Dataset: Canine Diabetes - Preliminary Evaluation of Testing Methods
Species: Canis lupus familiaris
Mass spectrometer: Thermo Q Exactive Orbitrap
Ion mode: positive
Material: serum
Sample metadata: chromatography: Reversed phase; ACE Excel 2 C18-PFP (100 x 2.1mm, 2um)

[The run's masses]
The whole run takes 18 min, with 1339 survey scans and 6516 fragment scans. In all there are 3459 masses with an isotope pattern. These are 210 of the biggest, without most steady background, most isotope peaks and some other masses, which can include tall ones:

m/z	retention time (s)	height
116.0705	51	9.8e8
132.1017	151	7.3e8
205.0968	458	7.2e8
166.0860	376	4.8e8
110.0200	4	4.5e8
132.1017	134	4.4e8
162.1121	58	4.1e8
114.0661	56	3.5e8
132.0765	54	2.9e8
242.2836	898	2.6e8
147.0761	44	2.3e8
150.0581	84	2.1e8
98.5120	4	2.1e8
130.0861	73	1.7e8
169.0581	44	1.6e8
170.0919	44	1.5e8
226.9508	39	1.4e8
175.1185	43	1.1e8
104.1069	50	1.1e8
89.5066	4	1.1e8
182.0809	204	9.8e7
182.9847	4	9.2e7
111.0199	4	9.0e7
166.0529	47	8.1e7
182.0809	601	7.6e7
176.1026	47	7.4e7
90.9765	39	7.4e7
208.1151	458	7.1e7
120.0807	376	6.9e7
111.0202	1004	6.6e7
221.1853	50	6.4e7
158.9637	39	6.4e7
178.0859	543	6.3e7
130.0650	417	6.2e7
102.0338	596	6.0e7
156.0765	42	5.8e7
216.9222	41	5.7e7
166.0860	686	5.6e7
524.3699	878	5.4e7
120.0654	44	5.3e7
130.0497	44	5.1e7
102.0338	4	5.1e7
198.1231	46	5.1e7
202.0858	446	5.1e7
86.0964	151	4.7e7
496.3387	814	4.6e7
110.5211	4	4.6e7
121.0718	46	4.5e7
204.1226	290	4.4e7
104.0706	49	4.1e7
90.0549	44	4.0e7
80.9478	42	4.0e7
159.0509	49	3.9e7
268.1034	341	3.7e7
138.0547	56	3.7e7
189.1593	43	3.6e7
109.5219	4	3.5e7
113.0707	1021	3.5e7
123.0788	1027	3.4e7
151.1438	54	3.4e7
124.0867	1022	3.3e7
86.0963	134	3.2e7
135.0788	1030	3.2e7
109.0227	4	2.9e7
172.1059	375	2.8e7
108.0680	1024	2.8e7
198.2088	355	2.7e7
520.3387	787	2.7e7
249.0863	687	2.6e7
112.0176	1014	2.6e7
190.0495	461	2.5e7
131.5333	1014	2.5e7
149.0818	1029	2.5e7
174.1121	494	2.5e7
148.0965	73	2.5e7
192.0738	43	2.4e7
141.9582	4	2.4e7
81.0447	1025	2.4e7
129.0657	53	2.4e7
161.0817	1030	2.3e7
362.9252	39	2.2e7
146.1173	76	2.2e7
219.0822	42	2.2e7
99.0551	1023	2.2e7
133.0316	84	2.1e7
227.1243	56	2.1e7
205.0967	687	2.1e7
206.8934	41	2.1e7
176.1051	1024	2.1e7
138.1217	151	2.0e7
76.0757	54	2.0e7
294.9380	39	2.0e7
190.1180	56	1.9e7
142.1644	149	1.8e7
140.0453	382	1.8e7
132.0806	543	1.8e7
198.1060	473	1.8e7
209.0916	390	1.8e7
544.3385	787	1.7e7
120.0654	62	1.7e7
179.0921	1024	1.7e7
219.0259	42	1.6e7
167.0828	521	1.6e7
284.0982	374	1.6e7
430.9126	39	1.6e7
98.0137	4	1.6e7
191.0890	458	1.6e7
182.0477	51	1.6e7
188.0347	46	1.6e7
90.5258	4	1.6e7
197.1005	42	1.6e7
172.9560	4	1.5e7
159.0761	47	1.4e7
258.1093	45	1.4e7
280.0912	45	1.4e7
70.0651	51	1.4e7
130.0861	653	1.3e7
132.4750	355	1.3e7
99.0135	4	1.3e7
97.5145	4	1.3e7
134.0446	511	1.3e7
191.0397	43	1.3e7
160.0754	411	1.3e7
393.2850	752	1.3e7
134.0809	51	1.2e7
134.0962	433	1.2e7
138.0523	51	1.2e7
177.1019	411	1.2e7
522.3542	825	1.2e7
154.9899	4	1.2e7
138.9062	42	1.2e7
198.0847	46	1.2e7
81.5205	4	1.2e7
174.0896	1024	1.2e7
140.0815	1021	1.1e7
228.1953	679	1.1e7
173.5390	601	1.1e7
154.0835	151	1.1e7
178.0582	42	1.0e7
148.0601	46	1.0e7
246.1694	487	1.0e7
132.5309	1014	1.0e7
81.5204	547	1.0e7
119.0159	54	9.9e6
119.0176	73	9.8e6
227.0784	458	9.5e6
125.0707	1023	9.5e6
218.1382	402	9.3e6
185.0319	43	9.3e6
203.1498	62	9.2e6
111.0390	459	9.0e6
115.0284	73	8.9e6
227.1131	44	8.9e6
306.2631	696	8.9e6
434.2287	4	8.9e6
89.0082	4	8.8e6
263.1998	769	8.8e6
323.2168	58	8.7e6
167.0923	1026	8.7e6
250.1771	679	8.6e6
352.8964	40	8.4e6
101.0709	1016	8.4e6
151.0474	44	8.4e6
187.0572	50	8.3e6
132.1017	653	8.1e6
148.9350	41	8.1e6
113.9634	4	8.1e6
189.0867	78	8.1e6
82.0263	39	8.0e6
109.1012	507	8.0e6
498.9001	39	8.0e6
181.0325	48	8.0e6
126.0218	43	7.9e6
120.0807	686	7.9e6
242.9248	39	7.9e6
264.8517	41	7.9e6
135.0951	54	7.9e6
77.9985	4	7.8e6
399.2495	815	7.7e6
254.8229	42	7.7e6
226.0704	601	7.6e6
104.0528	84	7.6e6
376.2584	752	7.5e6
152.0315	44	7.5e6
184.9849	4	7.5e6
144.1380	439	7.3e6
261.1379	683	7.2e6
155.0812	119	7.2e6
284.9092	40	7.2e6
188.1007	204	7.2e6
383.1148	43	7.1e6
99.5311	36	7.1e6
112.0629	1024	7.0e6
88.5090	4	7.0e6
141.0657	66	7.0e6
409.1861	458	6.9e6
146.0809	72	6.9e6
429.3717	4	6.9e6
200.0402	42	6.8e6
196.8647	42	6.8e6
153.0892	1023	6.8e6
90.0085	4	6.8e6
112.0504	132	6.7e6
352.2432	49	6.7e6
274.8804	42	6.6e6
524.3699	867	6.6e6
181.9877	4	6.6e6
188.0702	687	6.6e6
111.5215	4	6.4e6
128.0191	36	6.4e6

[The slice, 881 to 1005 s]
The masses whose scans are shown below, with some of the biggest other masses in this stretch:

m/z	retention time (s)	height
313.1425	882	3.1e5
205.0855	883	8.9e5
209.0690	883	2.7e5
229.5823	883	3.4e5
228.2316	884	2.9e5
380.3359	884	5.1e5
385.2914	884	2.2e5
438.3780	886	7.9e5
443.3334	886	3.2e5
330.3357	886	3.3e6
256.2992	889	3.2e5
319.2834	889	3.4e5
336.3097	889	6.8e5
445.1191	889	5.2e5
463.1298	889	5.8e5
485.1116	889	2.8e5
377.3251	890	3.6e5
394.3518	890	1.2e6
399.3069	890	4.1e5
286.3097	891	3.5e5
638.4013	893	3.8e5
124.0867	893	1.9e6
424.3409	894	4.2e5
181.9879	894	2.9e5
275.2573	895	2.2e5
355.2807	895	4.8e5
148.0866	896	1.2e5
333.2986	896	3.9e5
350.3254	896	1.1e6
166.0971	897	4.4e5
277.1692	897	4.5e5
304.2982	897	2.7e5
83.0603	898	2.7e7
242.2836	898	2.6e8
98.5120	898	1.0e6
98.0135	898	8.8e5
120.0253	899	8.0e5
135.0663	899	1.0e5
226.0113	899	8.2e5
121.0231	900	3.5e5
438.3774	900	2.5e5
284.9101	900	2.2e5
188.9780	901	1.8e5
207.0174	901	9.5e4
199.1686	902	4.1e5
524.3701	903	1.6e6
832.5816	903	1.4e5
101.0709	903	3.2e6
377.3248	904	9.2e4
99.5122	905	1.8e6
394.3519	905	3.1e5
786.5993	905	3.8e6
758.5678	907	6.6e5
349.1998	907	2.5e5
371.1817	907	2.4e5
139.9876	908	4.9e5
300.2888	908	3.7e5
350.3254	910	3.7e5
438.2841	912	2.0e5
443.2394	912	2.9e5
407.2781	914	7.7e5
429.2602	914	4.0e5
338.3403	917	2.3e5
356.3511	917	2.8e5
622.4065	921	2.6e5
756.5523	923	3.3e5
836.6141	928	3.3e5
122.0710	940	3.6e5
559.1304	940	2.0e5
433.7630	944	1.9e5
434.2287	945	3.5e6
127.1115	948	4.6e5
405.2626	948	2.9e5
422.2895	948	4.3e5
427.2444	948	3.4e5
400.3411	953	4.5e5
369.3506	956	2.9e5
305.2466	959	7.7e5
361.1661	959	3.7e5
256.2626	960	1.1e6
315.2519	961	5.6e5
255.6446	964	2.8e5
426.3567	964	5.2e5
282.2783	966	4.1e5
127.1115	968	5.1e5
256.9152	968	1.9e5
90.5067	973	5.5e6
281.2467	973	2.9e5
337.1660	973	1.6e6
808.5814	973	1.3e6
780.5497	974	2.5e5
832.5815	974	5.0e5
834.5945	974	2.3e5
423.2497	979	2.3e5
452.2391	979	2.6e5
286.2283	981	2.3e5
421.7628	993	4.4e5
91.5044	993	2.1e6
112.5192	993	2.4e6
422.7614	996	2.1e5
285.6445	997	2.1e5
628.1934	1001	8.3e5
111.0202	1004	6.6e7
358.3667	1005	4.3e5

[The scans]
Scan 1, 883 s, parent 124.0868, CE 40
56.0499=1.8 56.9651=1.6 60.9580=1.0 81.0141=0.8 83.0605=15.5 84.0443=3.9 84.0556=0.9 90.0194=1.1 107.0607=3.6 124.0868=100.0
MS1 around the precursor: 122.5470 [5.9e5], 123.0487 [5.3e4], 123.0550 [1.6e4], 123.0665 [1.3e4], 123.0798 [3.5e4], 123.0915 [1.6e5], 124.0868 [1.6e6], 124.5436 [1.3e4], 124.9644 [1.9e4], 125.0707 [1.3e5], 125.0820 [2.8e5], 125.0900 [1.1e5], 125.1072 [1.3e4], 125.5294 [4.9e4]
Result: Ion formula C6H10N3+; adduct and structure open. Estimated probability 1.00. Likely class: Diazines.
Annotated peaks: 124.0868 = C6H10N3+ (precursor) | 107.0607 = C6H7N2+ loss of NH3 | 84.0556 = C3H6N3+ loss of C3H4 | 83.0605 = C4H7N2+ loss of C2H3N | 56.0499 = C3H6N+ loss of C3H4N2

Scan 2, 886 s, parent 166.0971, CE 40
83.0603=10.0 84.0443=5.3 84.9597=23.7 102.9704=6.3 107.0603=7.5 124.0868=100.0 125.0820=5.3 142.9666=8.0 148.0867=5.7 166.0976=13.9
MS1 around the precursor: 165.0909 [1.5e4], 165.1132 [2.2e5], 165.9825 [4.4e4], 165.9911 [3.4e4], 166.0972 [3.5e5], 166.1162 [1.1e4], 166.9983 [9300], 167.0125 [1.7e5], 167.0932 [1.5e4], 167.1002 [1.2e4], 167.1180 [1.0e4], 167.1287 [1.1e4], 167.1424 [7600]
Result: Best ion formula, uncertain: C8H12N3O+. Estimated probability 0.68.
Annotated peaks: 166.0976 = C8H12N3O+ (precursor) | 148.0867 = C8H10N3+ loss of H2O | 124.0868 = C6H10N3+ loss of C2H2O | 107.0603 = C6H7N2+ loss of C2H5NO | 84.0443 = C4H6NO+ loss of C4H6N2 | 83.0603 = C4H7N2+ loss of C4H5NO
Candidates for C8H11N3O [M+H]+, with the chance of each: N-(4,6-dimethylpyrimidin-2-yl)acetamide, CC(=O)Nc1nc(C)cc(C)n1: 4% | 1-(4,6-dimethyl-1,3,5-triazin-2-yl)propan-2-one, CC(=O)Cc1nc(C)nc(C)n1: 3% | N-(2,6-dimethylpyrimidin-4-yl)acetamide, CC(=O)Nc1cc(C)nc(C)n1 (in silico): 3% | none of these: 90%

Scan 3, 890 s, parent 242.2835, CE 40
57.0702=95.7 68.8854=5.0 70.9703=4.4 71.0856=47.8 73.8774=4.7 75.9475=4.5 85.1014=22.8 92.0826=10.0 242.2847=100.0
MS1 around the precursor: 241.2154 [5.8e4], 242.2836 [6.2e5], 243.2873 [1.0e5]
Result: Ion formula C16H36N+; adduct and structure open. Estimated probability 1.00. Likely class: Organonitrogen compounds.
Annotated peaks: 242.2847 = C16H36N+ (precursor) | 85.1014 = C6H13+ | 71.0856 = C5H11+ | 57.0702 = C4H9+

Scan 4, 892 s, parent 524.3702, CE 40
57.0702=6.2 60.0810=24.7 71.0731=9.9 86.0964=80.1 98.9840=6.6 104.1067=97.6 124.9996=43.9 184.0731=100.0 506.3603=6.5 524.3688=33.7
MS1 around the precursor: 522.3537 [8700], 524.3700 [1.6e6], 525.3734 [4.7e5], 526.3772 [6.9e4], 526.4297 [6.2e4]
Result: Level 3: LPC 18:0 | C26H54NO7P | [M+H]+.
Annotated peaks: 524.3688 = C26H55NO7P+ (precursor) | 506.3603 = C26H53NO6P+ loss of H2O | 184.0731 = C5H15NO4P+ | 124.9996 = C2H6O4P+ | 104.1067 = C5H14NO+ | 98.9840 = H4O4P+ | 86.0964 = C5H12N+ | 60.0810 = C3H10N+ | 57.0702 = C4H9+

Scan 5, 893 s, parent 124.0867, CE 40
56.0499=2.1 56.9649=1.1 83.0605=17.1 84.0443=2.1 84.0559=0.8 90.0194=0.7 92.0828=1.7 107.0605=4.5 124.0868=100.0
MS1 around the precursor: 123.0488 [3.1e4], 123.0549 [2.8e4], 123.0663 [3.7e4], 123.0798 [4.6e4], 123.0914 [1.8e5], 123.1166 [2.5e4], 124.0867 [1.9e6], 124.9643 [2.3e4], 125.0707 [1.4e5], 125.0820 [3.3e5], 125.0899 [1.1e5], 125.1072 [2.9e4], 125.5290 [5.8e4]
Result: Ion formula C6H10N3+; adduct and structure open. Estimated probability 1.00. Likely class: Diazines.
Annotated peaks: 124.0868 = C6H10N3+ (precursor) | 107.0605 = C6H7N2+ loss of NH3 | 84.0559 = C3H6N3+ loss of C3H4 | 83.0605 = C4H7N2+ loss of C2H3N | 56.0499 = C3H6N+ loss of C3H4N2

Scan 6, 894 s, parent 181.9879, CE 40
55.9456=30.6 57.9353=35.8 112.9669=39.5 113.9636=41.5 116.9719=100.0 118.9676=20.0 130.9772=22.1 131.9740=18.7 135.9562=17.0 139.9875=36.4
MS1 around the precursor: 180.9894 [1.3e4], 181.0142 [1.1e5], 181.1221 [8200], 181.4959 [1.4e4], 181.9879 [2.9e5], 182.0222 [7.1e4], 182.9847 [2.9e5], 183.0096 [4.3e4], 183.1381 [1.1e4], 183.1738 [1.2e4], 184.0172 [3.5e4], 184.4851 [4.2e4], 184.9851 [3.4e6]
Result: Likely inorganic or metal-containing ion. Estimated probability 0.80.

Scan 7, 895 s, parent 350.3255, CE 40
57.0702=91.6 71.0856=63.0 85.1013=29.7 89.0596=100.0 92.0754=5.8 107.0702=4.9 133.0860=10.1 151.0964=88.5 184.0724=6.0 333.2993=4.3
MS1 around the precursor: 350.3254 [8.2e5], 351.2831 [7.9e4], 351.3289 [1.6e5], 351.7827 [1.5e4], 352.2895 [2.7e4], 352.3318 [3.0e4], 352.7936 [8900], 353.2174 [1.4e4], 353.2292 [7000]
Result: [M+NH4]+ of C19H40O4; a weak lead is 2-[2-(2-tridecoxyethoxy)ethoxy]ethanol, CCCCCCCCCCCCCOCCOCCOCCO or something close to it. Estimated probability 0.58. Likely class: Organooxygen compounds.
Annotated peaks: 333.2993 = C19H41O4+ loss of NH3 | 151.0964 = C6H15O4+ | 107.0702 = C4H11O3+ | 85.1013 = C6H13+ | 71.0856 = C5H11+ | 57.0702 = C4H9+

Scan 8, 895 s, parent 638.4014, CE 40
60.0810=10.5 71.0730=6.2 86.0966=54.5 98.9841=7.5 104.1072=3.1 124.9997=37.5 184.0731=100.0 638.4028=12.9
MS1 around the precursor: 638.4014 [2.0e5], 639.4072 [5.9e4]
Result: A weak lead: PC 23:1;O2, C31H60NO10P, [M+H]+. Estimated probability 0.64.
Annotated peaks: 638.4028 = C31H61NO10P+ (precursor) | 184.0731 = C5H15NO4P+ | 124.9997 = C2H6O4P+ | 98.9841 = H4O4P+ | 86.0966 = C5H12N+ | 60.0810 = C3H10N+

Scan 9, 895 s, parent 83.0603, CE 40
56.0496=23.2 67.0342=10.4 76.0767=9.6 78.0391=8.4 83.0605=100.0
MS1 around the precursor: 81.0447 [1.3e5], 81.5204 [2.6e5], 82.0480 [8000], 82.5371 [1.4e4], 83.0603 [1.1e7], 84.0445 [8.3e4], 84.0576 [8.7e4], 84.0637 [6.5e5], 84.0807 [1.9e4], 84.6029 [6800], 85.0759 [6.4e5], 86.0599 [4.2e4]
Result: Ion C4H7N2+, likely [M+H]+ of C4H6N2; structure open.

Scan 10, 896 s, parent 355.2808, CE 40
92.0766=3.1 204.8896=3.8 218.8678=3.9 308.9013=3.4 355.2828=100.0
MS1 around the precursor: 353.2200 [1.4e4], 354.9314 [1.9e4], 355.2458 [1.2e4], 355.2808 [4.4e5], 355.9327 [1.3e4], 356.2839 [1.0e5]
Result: Comes out with scan 7, and together they fit one molecule, C19H40O4, as [M+NH4]+ there and [M+Na]+ here. So this ion is probably C19H40NaO4+.

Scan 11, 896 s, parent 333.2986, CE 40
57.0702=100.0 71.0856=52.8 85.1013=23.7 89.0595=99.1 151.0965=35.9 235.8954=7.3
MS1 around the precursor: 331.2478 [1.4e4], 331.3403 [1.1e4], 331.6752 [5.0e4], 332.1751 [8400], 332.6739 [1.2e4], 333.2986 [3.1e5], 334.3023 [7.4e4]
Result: Elutes with scan 7, and together they fit one molecule, C19H40O4, as [M+NH4]+ there and [M+H]+ here. [M+H]+ of C19H40O4; a weak lead is 2-[2-(2-tridecoxyethoxy)ethoxy]ethanol, CCCCCCCCCCCCCOCCOCCOCCO or something close to it. Estimated probability 0.64. Likely class: Organooxygen compounds.
Annotated peaks: 151.0965 = C6H15O4+ | 85.1013 = C6H13+ | 71.0856 = C5H11+ | 57.0702 = C4H9+

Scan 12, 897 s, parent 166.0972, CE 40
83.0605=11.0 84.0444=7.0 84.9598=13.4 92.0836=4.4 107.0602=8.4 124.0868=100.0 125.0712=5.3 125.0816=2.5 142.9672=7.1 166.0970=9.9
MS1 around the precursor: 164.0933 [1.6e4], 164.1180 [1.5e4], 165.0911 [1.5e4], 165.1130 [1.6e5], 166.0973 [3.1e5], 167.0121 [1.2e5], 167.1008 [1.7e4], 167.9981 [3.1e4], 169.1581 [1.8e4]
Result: Ion C8H12N3O+, likely [M+H]+ of C8H11N3O; structure open. Estimated probability 0.84.
Annotated peaks: 166.0970 = C8H12N3O+ (precursor) | 125.0712 = C6H9N2O+ loss of C2H3N | 124.0868 = C6H10N3+ loss of C2H2O | 107.0602 = C6H7N2+ loss of C2H5NO | 84.0444 = C4H6NO+ loss of C4H6N2 | 83.0605 = C4H7N2+ loss of C4H5NO

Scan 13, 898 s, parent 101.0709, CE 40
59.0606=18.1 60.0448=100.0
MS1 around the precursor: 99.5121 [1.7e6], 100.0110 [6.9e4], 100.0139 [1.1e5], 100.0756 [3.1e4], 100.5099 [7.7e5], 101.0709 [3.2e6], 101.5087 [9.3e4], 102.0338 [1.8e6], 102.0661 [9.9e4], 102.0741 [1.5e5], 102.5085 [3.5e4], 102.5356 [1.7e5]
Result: Ion formula C4H9N2O+; adduct and structure open. Estimated probability 1.00.
Annotated peaks: 60.0448 = C2H6NO+ loss of C2H3N | 59.0606 = C2H7N2+ loss of C2H2O

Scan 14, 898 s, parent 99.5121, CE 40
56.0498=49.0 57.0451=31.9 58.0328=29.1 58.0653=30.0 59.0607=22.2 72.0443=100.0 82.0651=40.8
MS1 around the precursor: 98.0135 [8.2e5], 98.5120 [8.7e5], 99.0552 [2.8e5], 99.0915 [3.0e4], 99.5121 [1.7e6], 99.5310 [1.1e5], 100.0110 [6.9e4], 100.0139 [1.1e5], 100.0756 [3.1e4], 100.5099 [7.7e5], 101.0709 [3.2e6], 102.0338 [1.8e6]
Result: No confident match or formula.

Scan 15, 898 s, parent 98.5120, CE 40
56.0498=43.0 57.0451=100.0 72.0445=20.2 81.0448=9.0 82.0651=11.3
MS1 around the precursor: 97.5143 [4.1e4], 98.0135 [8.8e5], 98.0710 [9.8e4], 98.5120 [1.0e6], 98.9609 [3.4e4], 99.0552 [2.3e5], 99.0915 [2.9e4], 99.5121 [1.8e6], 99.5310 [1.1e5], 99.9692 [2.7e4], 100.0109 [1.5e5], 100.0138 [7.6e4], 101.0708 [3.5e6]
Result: Unassigned. The spectrum may be mixed.

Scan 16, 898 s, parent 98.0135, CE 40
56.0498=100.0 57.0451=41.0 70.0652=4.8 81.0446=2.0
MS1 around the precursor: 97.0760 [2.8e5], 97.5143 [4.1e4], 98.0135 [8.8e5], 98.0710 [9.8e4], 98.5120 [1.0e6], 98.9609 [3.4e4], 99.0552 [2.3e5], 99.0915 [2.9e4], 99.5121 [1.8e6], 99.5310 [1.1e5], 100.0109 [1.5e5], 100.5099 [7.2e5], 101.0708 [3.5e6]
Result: No confident match or formula. The spectrum may be mixed.

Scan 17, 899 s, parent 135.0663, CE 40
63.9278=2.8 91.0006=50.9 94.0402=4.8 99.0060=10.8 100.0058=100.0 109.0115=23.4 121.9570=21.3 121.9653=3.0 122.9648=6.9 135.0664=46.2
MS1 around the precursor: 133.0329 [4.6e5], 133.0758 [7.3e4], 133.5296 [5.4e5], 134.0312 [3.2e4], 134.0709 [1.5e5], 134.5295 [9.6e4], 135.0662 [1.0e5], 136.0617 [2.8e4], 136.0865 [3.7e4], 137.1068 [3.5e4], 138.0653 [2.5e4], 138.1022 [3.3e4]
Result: Best ion formula, uncertain: C6H7N4+. This spectrum alone may not be enough to confirm it. Much of the strong signal is not assigned to this ion.

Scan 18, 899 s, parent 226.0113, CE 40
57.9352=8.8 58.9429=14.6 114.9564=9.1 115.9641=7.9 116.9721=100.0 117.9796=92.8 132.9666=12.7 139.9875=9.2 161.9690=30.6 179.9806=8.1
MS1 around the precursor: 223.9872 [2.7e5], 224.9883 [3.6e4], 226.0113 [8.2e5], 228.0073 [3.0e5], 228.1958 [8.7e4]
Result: Likely inorganic or metal-containing ion. Estimated probability 0.80.

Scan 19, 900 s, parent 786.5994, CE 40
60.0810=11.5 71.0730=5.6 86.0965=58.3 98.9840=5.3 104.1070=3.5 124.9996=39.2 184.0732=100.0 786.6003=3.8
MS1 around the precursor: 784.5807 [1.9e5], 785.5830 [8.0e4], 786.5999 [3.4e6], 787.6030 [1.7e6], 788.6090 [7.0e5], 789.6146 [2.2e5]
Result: [M+H]+ of PC 36:2, C44H84NO8P (rule-based lipid annotation). Only the total of carbons and double bonds is known.
Annotated peaks: 786.6003 = C44H85NO8P+ (precursor) | 184.0732 = C5H15NO4P+ | 124.9996 = C2H6O4P+ | 98.9840 = H4O4P+ | 86.0965 = C5H12N+ | 60.0810 = C3H10N+

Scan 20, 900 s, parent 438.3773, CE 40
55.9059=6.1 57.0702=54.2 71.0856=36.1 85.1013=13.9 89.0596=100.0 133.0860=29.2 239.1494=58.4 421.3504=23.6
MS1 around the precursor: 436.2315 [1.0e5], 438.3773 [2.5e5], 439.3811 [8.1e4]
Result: Ion C23H52NO6+, likely [M+NH4]+ of C23H48O6; structure open. Estimated probability 0.98. Likely class: Organooxygen compounds.
Annotated peaks: 239.1494 = C10H23O6+ | 85.1013 = C6H13+ | 71.0856 = C5H11+ | 57.0702 = C4H9+

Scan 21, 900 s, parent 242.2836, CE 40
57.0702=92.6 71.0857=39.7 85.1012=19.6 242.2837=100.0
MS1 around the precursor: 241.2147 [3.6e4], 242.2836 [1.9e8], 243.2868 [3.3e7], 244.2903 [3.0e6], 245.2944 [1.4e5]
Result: Ion formula C16H36N+; adduct and structure open. Estimated probability 1.00. Likely class: Organonitrogen compounds.
Annotated peaks: 242.2837 = C16H36N+ (precursor) | 85.1012 = C6H13+ | 71.0857 = C5H11+ | 57.0702 = C4H9+

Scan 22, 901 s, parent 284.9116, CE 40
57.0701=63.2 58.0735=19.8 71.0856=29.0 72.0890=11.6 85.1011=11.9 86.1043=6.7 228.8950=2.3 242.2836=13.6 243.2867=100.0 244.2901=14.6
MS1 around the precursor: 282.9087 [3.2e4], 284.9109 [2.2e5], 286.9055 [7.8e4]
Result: No annotation.

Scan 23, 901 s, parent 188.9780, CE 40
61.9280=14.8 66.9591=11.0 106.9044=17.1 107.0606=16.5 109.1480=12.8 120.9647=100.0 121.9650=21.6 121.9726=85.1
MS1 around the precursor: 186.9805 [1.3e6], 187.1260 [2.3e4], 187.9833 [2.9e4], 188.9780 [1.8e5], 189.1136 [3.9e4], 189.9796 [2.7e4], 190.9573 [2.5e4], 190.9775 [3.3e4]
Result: Likely inorganic or metal-containing ion. Estimated probability 0.80.

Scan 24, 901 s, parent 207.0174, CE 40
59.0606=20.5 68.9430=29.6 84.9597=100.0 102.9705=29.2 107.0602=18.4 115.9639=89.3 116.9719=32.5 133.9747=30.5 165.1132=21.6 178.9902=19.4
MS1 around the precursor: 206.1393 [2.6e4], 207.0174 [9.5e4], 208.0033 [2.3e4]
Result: Likely inorganic or metal-containing ion. Estimated probability 0.80.

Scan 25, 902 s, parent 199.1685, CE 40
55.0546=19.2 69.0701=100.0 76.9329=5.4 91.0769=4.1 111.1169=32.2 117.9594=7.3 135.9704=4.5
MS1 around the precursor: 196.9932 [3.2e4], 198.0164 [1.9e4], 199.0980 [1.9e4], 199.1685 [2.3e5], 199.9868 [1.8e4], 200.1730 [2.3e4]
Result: Ion formula C12H23O2+; adduct and structure open. Estimated probability 1.00.
Annotated peaks: 111.1169 = C8H15+ loss of C4H8O2 | 69.0701 = C5H9+ | 55.0546 = C4H7+
Candidates for C12H24O3 [M+H-H2O]+, with the chance of each: CC(C)C(=O)OCC(C)(C)C(O)C(C)C: 16% | none of these: 84%

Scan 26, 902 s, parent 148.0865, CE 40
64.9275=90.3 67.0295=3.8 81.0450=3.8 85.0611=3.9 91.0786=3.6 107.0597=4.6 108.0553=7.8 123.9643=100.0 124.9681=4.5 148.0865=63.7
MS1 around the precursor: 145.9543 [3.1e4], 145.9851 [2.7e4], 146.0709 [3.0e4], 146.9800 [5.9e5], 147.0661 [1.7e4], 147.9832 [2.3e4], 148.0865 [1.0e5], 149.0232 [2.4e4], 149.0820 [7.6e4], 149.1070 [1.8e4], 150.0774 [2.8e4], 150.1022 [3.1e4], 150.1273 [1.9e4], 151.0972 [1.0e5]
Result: Best ion formula, uncertain: C8H10N3+. Much of the strong signal is not assigned to this ion.

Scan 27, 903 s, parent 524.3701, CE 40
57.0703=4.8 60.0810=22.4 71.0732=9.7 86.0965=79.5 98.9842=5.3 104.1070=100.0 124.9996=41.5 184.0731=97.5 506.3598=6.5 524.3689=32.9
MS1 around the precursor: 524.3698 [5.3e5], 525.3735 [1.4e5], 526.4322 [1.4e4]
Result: Lipid: LPC 18:0 (C26H54NO7P, [M+H]+).
Annotated peaks: 524.3689 = C26H55NO7P+ (precursor) | 506.3598 = C26H53NO6P+ loss of H2O | 184.0731 = C5H15NO4P+ | 124.9996 = C2H6O4P+ | 104.1070 = C5H14NO+ | 98.9842 = H4O4P+ | 86.0965 = C5H12N+ | 60.0810 = C3H10N+ | 57.0703 = C4H9+

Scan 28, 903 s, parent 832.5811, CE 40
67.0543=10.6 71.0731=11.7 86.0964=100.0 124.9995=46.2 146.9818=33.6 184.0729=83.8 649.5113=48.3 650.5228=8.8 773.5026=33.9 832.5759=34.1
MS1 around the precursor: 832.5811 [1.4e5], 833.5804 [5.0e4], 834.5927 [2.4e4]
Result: Best ion formula, uncertain: C46H84NNaO8P+. Estimated probability 0.57. Likely class: Glycerophospholipids.
Annotated peaks: 832.5759 = C46H84NNaO8P+ (precursor) | 650.5228 = C37H74NNaO4P+ | 146.9818 = C2H5NaO4P+ | 86.0964 = C5H12N+ | 67.0543 = C5H7+

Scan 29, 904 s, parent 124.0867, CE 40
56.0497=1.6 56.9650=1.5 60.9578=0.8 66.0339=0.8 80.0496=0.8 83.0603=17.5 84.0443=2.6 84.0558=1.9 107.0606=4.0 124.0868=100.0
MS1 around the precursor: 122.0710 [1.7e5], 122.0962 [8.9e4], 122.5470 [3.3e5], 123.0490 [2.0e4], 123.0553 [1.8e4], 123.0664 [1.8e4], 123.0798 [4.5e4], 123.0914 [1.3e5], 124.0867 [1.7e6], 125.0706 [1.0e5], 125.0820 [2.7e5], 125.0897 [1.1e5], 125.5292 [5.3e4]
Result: Ion formula C6H10N3+; adduct and structure open. Estimated probability 1.00. Likely class: Diazines.
Annotated peaks: 124.0868 = C6H10N3+ (precursor) | 107.0606 = C6H7N2+ loss of NH3 | 84.0558 = C3H6N3+ loss of C3H4 | 83.0603 = C4H7N2+ loss of C2H3N | 80.0496 = C5H6N+ loss of CH4N2 | 66.0339 = C4H4N+ loss of C2H6N2 | 56.0497 = C3H6N+ loss of C3H4N2

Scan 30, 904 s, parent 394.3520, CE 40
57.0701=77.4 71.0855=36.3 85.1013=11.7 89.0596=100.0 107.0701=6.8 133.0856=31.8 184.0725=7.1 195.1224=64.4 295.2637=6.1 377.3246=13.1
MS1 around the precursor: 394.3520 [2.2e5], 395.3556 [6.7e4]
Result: Ion C21H48NO5+, likely [M+NH4]+ of C21H44O5; structure open. Estimated probability 0.97. Likely class: Organooxygen compounds.
Annotated peaks: 295.2637 = C19H35O2+ | 195.1224 = C8H19O5+ | 107.0701 = C4H11O3+ | 85.1013 = C6H13+ | 71.0855 = C5H11+ | 57.0701 = C4H9+

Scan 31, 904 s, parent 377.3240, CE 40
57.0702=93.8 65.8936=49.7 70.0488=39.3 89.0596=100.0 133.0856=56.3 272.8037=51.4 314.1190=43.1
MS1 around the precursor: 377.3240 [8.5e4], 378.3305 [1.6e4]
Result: Appears at about the same time as scan 30, and together they fit one molecule, C21H44O5, as [M+NH4]+ there and [M+H]+ here. That would make the ion C21H45O5+.
Annotated peaks: 57.0702 = C4H9+
Candidates for C21H44O5 [M+H]+, with the chance of each: 2-[2-[2-(2-tridecoxyethoxy)ethoxy]ethoxy]ethanol, CCCCCCCCCCCCCOCCOCCOCCOCCO: 33% | none of these: 67%

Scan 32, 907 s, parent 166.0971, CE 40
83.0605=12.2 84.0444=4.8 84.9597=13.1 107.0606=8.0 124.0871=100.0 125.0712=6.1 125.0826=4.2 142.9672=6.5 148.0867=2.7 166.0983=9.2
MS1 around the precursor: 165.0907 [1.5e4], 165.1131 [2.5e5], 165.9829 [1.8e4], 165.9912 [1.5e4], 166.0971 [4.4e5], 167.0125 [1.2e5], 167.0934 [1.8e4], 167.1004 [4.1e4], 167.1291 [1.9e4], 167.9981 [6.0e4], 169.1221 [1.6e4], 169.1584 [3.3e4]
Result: Ion C8H12N3O+, likely [M+H]+ of C8H11N3O; structure open. Estimated probability 0.84.
Annotated peaks: 166.0983 = C8H12N3O+ (precursor) | 125.0712 = C6H9N2O+ loss of C2H3N | 124.0871 = C6H10N3+ loss of C2H2O | 107.0606 = C6H7N2+ loss of C2H5NO | 84.0444 = C4H6NO+ loss of C4H6N2 | 83.0605 = C4H7N2+ loss of C4H5NO

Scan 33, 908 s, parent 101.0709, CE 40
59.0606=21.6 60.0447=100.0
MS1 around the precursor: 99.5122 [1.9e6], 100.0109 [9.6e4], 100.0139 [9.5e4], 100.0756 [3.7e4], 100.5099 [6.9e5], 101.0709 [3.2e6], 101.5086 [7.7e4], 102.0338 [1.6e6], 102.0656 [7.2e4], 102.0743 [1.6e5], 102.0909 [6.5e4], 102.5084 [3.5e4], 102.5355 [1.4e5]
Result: Ion formula C4H9N2O+; adduct and structure open. Estimated probability 1.00.
Annotated peaks: 60.0447 = C2H6NO+ loss of C2H3N | 59.0606 = C2H7N2+ loss of C2H2O

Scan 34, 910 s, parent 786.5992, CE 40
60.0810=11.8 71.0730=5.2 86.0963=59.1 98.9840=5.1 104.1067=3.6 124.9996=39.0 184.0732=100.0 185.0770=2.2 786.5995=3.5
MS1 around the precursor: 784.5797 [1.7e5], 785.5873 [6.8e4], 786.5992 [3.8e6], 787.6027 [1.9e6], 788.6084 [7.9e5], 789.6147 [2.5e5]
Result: [M+H]+ of PC 36:2, C44H84NO8P (rule-based lipid annotation).
Annotated peaks: 786.5995 = C44H85NO8P+ (precursor) | 184.0732 = C5H15NO4P+ | 124.9996 = C2H6O4P+ | 98.9840 = H4O4P+ | 86.0963 = C5H12N+ | 60.0810 = C3H10N+

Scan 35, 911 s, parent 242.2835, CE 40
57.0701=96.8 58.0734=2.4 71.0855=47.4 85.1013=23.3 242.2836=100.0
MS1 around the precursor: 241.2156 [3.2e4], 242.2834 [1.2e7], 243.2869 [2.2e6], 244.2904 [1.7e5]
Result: Ion formula C16H36N+; adduct and structure open. Estimated probability 1.00. Likely class: Organonitrogen compounds.
Annotated peaks: 242.2836 = C16H36N+ (precursor) | 85.1013 = C6H13+ | 71.0855 = C5H11+ | 57.0701 = C4H9+

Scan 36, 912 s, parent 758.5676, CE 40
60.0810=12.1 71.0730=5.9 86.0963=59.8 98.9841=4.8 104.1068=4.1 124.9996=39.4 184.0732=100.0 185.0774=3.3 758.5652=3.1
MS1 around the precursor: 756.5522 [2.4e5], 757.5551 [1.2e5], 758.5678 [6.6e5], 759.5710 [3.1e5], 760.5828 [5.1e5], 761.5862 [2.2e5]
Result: [M+H]+ of PC 34:2, C42H80NO8P (rule-based lipid annotation).
Annotated peaks: 758.5652 = C42H81NO8P+ (precursor) | 184.0732 = C5H15NO4P+ | 124.9996 = C2H6O4P+ | 104.1068 = C5H14NO+ | 98.9841 = H4O4P+ | 86.0963 = C5H12N+ | 60.0810 = C3H10N+

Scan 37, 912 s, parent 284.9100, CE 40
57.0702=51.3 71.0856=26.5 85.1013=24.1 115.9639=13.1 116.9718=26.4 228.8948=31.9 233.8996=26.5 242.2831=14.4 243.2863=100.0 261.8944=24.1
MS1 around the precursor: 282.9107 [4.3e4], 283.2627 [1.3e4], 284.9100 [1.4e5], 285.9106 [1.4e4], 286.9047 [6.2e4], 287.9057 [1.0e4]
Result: Likely inorganic or metal-containing ion. Estimated probability 0.80.

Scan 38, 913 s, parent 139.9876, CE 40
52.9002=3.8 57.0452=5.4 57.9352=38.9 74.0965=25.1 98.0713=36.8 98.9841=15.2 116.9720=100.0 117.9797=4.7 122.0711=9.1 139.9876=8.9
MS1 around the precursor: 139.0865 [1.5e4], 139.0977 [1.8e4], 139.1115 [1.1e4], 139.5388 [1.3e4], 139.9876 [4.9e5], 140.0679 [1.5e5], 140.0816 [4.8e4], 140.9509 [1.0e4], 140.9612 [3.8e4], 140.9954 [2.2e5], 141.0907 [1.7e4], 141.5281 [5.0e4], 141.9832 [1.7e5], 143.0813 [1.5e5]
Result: Probably not a sample metabolite as such: nickel adduct ion, NiC4H6N2+. Estimated probability 0.60.

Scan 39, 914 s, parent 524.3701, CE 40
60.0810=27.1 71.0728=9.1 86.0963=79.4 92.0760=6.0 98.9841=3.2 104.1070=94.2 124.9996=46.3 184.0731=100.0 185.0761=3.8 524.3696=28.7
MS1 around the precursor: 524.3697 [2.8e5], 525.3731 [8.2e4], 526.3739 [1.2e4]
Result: LPC 18:0, C26H54NO7P, [M+H]+; lysophosphatidylcholine by its class-specific fragments.
Annotated peaks: 524.3696 = C26H55NO7P+ (precursor) | 184.0731 = C5H15NO4P+ | 124.9996 = C2H6O4P+ | 104.1070 = C5H14NO+ | 86.0963 = C5H12N+ | 60.0810 = C3H10N+

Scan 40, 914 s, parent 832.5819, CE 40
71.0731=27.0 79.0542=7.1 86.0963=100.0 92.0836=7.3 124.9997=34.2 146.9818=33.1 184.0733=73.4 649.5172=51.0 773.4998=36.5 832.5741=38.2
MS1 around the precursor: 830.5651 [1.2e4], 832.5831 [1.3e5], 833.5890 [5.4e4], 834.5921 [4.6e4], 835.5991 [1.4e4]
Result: Best ion formula, uncertain: C46H84NNaO8P+. Estimated probability 0.57. Likely class: Glycerophospholipids.
Annotated peaks: 832.5741 = C46H84NNaO8P+ (precursor) | 146.9818 = C2H5NaO4P+ | 86.0963 = C5H12N+ | 79.0542 = C6H7+

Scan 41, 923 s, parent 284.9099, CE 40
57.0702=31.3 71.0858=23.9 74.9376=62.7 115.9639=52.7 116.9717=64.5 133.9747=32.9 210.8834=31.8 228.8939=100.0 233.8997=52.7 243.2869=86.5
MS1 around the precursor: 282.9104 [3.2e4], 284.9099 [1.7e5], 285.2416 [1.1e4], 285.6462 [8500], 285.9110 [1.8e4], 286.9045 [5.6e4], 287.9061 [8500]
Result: Likely inorganic or metal-containing ion. Estimated probability 0.80.

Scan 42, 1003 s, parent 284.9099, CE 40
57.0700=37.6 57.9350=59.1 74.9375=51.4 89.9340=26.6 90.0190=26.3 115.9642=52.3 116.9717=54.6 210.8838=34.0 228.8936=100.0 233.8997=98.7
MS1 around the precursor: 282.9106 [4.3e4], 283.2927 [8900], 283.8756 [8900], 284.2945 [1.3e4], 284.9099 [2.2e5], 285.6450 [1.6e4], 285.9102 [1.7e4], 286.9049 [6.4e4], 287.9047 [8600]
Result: Likely inorganic or metal-containing ion. Estimated probability 0.80.

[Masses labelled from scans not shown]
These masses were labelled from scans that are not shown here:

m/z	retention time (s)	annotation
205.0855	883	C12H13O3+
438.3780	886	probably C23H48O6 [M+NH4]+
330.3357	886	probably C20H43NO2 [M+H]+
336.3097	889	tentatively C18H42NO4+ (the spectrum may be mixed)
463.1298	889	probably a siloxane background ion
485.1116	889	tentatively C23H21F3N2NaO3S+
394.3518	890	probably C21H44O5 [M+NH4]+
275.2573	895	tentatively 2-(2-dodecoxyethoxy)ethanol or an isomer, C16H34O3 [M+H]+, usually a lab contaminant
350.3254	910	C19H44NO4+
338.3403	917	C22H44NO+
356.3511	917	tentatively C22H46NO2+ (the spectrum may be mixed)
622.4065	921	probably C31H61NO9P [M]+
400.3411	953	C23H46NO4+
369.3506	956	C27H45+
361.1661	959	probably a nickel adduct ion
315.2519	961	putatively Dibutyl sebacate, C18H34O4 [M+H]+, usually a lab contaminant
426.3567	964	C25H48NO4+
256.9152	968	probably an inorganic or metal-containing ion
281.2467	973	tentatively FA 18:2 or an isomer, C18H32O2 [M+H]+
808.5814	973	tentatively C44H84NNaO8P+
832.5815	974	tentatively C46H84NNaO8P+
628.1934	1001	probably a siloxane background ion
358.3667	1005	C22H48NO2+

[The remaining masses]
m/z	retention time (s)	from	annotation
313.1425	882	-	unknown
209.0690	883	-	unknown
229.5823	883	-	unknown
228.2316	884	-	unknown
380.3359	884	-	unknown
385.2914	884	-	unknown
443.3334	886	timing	probably [M+Na]+ of the molecule that gives 438.3780 (C23H48O6)
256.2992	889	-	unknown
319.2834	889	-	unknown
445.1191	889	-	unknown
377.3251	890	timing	probably [M+H]+ of the molecule that gives 394.3518 (C21H44O5)
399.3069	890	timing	probably [M+Na]+ of the molecule that gives 394.3518 (C21H44O5)
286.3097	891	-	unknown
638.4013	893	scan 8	tentatively PC 23:1;O2, C31H60NO10P [M+H]+
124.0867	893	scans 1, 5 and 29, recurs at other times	C6H10N3+ (perhaps background, or a peak's tail)
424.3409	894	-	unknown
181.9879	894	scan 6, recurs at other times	probably an inorganic or metal-containing ion (perhaps background, or a peak's tail)
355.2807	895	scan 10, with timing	probably [M+Na]+ of the molecule that gives 350.3254 (tentatively 2-[2-(2-tridecoxyethoxy)ethoxy]ethanol or an isomer), usually a lab contaminant
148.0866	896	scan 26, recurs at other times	tentatively C8H10N3+ (the spectrum may be mixed) (perhaps background, or a peak's tail)
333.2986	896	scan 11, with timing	probably [M+H]+ of the molecule that gives 350.3254 (tentatively 2-[2-(2-tridecoxyethoxy)ethoxy]ethanol or an isomer), usually a lab contaminant
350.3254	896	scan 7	tentatively 2-[2-(2-tridecoxyethoxy)ethoxy]ethanol or an isomer, C19H40O4 [M+NH4]+, usually a lab contaminant
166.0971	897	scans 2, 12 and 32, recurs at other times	probably C8H11N3O [M+H]+ (perhaps background, or a peak's tail)
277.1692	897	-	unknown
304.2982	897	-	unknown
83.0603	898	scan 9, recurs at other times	probably C4H6N2 [M+H]+ (perhaps background, or a peak's tail)
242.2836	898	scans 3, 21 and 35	C16H36N+
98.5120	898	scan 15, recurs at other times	unknown (perhaps background, or a peak's tail)
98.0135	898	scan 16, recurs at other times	unknown (perhaps background, or a peak's tail)
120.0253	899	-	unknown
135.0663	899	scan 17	tentatively C6H7N4+ (the spectrum may be mixed)
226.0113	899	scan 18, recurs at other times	probably an inorganic or metal-containing ion (perhaps background, or a peak's tail)
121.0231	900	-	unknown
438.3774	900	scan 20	probably C23H48O6 [M+NH4]+
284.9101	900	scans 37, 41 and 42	probably an inorganic or metal-containing ion
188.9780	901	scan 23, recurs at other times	probably an inorganic or metal-containing ion (perhaps background, or a peak's tail)
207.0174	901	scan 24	probably an inorganic or metal-containing ion
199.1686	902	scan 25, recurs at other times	C12H23O2+ (perhaps background, or a peak's tail)
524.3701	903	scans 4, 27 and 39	LPC 18:0, C26H54NO7P [M+H]+
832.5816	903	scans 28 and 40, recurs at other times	tentatively C46H84NNaO8P+ (perhaps background, or a peak's tail)
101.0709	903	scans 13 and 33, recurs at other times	C4H9N2O+ (perhaps background, or a peak's tail)
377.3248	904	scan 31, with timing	probably [M+H]+ of the molecule that gives 394.3519 (C21H44O5)
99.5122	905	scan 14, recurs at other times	unknown (perhaps background, or a peak's tail)
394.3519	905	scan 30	probably C21H44O5 [M+NH4]+
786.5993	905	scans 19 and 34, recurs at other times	PC 36:2, C44H84NO8P [M+H]+ (perhaps background, or a peak's tail)
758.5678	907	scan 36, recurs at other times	PC 34:2, C42H80NO8P [M+H]+ (perhaps background, or a peak's tail)
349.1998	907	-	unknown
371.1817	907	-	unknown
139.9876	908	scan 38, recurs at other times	probably a nickel adduct ion (perhaps background, or a peak's tail)
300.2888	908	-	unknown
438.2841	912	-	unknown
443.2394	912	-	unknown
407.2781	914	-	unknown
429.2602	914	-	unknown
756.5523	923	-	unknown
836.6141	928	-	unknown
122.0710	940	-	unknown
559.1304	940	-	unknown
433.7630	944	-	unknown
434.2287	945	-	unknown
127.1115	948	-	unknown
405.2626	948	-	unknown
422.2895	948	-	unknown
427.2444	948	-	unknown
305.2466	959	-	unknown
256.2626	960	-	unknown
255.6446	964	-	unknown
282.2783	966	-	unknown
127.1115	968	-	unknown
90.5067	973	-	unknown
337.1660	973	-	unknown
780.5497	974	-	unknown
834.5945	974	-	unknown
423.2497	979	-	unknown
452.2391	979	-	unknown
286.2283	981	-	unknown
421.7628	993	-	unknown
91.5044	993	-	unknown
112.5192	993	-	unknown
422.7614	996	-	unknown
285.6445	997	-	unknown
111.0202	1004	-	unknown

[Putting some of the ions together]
- At 886 s, 2 masses probably come from one molecule, C23H48O6: 438.3780 [M+NH4]+ and 443.3334 [M+Na]+.
- At 890 s, 3 masses probably come from one molecule, C21H44O5: 394.3518 [M+NH4]+, 377.3251 [M+H]+ and 399.3069 [M+Na]+.
- At 896 s, 3 masses probably come from one molecule, tentatively 2-[2-(2-tridecoxyethoxy)ethoxy]ethanol or an isomer (C19H40O4), usually a lab contaminant: 350.3254 [M+NH4]+, 333.2986 [M+H]+ and 355.2807 [M+Na]+.
- At 905 s, 2 masses probably come from one molecule, C21H44O5: 394.3519 [M+NH4]+ and 377.3248 [M+H]+.